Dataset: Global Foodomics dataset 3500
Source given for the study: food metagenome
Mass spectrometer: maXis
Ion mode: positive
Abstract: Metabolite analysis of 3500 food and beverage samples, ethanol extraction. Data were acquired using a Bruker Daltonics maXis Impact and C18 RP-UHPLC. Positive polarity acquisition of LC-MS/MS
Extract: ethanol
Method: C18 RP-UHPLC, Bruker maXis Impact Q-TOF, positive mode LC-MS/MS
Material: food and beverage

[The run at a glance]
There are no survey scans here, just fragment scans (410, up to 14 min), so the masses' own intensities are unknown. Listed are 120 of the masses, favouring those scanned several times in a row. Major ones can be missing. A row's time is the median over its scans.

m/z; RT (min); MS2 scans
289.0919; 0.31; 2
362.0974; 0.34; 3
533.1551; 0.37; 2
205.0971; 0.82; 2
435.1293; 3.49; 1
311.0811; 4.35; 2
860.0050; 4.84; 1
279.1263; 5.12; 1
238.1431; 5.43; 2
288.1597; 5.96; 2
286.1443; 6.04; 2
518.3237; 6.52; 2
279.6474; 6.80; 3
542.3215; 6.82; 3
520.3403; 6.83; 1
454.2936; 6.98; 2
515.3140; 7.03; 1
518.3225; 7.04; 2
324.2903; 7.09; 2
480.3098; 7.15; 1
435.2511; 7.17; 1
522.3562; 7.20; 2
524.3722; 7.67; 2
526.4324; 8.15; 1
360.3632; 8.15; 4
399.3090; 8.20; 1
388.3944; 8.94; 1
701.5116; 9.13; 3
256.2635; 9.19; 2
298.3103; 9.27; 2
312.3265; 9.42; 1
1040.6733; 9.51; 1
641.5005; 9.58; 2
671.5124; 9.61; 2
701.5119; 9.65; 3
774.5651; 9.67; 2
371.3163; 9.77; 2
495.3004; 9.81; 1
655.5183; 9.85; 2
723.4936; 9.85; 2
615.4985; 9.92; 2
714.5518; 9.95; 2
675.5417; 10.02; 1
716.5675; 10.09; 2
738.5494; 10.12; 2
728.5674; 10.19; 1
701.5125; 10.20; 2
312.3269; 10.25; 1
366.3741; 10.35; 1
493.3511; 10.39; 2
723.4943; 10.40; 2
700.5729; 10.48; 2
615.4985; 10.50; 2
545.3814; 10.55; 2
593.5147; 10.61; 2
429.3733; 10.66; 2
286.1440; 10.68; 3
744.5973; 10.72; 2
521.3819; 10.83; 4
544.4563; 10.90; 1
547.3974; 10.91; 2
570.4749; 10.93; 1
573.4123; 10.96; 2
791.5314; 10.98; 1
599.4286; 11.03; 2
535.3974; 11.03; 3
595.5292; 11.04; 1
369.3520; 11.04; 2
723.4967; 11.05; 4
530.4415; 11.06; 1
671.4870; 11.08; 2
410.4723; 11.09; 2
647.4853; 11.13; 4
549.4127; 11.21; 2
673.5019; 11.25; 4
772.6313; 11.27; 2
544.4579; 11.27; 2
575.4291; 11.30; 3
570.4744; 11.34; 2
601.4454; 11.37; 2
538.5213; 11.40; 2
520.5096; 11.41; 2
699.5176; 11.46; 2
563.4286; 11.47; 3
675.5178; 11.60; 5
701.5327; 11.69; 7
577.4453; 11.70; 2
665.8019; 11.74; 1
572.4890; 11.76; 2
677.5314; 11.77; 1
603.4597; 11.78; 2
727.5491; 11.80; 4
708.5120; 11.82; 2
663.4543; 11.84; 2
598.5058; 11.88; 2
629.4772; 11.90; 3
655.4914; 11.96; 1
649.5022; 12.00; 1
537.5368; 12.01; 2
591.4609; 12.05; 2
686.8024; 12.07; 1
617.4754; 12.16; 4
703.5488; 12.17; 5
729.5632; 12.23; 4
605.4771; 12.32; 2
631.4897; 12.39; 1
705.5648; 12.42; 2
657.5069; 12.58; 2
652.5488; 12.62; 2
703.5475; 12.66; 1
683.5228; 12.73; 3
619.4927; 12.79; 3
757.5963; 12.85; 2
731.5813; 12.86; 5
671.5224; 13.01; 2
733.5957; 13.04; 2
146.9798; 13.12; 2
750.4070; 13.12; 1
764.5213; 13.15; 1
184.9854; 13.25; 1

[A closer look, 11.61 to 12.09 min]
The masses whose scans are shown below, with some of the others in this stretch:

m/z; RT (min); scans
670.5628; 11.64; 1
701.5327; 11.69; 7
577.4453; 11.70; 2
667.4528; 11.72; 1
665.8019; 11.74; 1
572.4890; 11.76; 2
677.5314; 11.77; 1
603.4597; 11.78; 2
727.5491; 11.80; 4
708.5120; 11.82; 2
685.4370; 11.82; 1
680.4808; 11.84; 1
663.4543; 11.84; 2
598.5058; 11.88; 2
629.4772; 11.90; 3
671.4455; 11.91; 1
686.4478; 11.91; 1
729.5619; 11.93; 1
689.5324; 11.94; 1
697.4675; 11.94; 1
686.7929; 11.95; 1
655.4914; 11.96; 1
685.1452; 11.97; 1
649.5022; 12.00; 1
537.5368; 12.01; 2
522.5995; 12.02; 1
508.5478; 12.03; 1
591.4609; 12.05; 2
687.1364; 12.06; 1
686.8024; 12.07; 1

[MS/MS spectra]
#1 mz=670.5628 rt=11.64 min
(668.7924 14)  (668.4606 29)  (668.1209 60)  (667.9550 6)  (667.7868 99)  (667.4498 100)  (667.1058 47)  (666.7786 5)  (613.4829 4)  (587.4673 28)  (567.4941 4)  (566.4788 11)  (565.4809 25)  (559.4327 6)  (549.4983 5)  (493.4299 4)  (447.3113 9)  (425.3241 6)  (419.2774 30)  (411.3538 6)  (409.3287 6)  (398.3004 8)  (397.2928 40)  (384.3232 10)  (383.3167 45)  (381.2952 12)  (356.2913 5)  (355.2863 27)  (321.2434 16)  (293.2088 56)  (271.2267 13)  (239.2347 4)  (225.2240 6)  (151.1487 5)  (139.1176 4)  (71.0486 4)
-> Tentative composition C39H76NO7+. Another ion of the same compound would help confirm this. Some main peaks are unassigned, so the spectrum may be mixed.

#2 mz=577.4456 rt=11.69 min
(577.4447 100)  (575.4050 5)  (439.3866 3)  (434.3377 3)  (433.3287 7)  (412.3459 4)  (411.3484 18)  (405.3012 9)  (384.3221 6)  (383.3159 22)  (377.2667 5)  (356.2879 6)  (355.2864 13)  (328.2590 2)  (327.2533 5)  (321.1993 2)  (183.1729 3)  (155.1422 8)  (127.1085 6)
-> Ion C33H62NaO6+, likely [M+Na]+ of C33H62O6; structure open. Estimated probability 0.99. Class: Glycerolipids.

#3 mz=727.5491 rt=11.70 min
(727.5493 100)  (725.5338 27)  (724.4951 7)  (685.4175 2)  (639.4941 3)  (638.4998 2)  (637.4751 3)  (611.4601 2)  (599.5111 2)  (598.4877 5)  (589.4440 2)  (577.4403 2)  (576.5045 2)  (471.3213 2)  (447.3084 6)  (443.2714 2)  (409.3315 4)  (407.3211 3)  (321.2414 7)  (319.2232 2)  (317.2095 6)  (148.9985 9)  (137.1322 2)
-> Tentative composition C43H76NaO7+. A better scan would help confirm this.

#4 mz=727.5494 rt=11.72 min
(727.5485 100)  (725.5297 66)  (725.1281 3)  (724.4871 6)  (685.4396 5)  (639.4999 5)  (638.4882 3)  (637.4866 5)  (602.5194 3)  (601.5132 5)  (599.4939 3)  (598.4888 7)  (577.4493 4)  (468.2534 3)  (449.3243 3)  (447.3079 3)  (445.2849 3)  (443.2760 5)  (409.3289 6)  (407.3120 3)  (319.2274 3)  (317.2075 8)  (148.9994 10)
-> Tentative composition C43H76NaO7+. A better scan would help confirm this.

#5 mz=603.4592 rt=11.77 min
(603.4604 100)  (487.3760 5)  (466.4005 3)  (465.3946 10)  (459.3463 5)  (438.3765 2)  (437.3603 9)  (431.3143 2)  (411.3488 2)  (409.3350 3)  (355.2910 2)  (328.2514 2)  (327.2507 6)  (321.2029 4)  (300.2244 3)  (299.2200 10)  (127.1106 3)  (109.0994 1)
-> Tentative composition C35H64NaO6+.

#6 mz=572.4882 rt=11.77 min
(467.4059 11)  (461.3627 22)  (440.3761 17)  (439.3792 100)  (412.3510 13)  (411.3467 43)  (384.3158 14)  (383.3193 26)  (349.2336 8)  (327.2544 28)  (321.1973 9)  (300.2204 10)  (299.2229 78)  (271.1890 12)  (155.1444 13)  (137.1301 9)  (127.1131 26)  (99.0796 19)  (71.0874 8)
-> Comes out with scan 2, and together they fit one molecule, C33H62O6, as [M+Na]+ there and [M+NH4]+ here. That would make the ion C33H66NO6+.

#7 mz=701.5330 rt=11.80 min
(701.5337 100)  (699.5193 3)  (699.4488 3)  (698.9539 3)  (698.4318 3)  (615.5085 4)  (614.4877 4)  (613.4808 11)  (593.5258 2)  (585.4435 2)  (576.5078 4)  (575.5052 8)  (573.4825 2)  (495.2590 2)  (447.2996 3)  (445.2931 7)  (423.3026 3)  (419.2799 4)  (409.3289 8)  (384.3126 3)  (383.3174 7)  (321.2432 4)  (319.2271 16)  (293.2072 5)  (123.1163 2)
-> Tentative composition C41H74NaO7+.

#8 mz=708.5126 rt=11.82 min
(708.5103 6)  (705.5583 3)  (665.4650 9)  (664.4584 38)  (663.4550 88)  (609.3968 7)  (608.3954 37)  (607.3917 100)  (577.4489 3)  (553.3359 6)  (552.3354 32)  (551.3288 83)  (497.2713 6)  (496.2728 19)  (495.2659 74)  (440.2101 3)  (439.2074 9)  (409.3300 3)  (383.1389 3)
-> Losses from the precursor: C2H7N to 663.4550. Tentative formulas, best first: C44H71NO4P+ 0.09. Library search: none.

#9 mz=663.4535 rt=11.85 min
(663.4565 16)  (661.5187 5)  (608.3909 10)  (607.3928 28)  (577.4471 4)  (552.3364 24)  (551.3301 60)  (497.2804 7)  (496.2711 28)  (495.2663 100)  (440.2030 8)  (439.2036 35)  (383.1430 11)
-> [M+H]+, C42H63O4P, CC(C)(C)c1ccc(OP(=O)(Oc2ccc(C(C)(C)C)cc2C(C)(C)C)Oc2ccc(C(C)(C)C)cc2C(C)(C)C)c(C(C)(C)C)c1, Tris(2,4-di-tert-butylphenyl)phosphate [level 2]. Compound class: Organic acids and derivatives / Organic phosphoric acids and derivatives.

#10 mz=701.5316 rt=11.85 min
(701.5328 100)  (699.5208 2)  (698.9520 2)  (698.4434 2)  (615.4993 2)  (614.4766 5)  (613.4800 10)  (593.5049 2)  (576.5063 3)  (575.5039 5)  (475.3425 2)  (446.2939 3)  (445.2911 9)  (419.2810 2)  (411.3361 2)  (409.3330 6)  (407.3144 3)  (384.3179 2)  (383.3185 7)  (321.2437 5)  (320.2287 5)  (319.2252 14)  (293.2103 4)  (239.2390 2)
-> Tentative composition C41H74NaO7+.

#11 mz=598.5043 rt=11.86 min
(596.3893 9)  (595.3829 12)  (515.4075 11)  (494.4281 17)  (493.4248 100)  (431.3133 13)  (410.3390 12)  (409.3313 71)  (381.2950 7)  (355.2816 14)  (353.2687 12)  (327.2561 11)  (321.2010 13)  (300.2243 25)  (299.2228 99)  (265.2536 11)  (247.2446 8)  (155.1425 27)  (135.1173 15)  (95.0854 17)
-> Low-mass fragments fit 135.1173 C10H15+, 95.0854 C7H11+. No formula scored well. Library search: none. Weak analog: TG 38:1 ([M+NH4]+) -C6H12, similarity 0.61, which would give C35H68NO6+.

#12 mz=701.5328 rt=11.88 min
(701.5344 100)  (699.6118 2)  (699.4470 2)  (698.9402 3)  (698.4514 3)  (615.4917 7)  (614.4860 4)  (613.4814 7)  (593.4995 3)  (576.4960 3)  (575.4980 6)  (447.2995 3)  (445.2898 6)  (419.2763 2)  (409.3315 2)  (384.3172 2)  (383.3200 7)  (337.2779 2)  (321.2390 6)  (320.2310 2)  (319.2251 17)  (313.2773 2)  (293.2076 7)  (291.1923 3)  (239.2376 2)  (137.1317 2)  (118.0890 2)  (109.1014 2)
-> Tentative composition C41H74NaO7+.

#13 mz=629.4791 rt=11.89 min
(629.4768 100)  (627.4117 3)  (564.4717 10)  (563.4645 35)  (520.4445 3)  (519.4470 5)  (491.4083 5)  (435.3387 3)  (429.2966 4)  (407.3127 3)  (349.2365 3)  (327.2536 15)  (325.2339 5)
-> Tentative composition C37H66NaO6+.

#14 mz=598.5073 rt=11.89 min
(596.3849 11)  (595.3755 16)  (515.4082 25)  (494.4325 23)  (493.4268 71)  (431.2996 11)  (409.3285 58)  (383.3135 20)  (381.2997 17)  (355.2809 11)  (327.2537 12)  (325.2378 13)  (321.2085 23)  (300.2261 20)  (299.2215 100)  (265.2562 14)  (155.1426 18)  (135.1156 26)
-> The ion is best explained as C35H68NO6+.

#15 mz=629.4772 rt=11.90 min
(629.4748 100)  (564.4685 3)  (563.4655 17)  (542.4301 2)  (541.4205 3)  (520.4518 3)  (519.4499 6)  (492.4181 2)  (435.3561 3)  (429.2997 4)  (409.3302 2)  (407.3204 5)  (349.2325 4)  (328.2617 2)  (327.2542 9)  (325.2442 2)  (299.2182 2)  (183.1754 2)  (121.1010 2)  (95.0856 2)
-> Tentative composition C37H66NaO6+.

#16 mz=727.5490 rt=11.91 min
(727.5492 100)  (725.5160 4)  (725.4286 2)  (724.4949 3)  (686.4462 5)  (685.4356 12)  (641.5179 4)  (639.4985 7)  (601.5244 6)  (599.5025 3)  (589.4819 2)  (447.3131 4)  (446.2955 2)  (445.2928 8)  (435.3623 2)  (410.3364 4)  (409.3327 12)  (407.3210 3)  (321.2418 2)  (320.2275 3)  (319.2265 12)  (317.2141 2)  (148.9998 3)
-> Tentative composition C43H76NaO7+.

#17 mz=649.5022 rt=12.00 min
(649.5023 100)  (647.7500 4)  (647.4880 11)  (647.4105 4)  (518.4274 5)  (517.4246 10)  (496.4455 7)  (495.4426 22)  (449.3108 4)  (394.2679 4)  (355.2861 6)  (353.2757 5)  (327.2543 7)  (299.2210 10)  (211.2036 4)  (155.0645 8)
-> Tentative composition C37H70NaO7+. A better scan would help confirm this.

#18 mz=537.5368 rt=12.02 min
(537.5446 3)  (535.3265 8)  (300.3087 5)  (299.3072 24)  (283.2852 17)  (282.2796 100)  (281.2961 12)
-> Tentatively N-[2-(hexadecanoylamino)ethyl]hexadecanamide, CCCCCCCCCCCCCCCC(=O)NCCNC(=O)CCCCCCCCCCCCCCC or a related isomer (C34H68N2O2, [M+H]+). Estimated probability 0.68. Class: Fatty Acyls.

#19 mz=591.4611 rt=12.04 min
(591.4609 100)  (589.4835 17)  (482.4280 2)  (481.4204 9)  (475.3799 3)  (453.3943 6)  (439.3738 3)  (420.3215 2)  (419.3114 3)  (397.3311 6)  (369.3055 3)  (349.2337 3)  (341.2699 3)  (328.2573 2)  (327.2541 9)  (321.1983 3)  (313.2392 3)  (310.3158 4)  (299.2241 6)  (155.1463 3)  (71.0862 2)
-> Composition C34H64NaO6+; not identified further.

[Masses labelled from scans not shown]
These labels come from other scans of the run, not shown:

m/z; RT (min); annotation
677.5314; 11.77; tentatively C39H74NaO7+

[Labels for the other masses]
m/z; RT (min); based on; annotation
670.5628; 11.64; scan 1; tentatively C39H76NO7+ (the spectrum may be mixed)
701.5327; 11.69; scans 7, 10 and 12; tentatively C41H74NaO7+
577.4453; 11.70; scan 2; probably C33H62O6 [M+Na]+
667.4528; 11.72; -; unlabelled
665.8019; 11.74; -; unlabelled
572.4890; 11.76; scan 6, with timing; probably [M+NH4]+ of the molecule that gives 577.4453 (C33H62O6)
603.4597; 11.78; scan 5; tentatively C35H64NaO6+
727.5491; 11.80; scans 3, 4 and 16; tentatively C43H76NaO7+
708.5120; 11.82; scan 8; unlabelled
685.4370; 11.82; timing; probably [M+Na]+ of the molecule that gives 663.4543 (putatively Tris(2,4-di-tert-butylphenyl)phosphate), usually a lab contaminant
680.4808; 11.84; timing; probably [M+NH4]+ of the molecule that gives 663.4543 (putatively Tris(2,4-di-tert-butylphenyl)phosphate), usually a lab contaminant
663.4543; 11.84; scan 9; putatively Tris(2,4-di-tert-butylphenyl)phosphate, C42H63O4P [M+H]+, usually a lab contaminant
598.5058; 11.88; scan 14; C35H68NO6+
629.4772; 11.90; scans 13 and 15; tentatively C37H66NaO6+
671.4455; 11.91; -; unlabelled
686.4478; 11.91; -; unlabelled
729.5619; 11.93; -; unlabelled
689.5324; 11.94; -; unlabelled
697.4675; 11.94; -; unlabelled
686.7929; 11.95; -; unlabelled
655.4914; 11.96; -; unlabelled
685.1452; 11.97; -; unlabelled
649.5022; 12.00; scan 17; tentatively C37H70NaO7+
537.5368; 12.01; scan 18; tentatively N-[2-(hexadecanoylamino)ethyl]hexadecanamide or an isomer, C34H68N2O2 [M+H]+, usually a lab contaminant
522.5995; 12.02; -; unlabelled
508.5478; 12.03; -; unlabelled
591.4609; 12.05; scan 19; probably C34H64NaO6+
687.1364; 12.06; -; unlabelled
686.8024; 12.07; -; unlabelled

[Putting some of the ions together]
- At 11.70 min, 2 masses probably come from one molecule, C33H62O6: 577.4453 [M+Na]+ and 572.4890 [M+NH4]+.
- At 11.84 min, 3 masses probably come from one molecule, putatively Tris(2,4-di-tert-butylphenyl)phosphate (C42H63O4P), usually a lab contaminant: 663.4543 [M+H]+, 685.4370 [M+Na]+ and 680.4808 [M+NH4]+.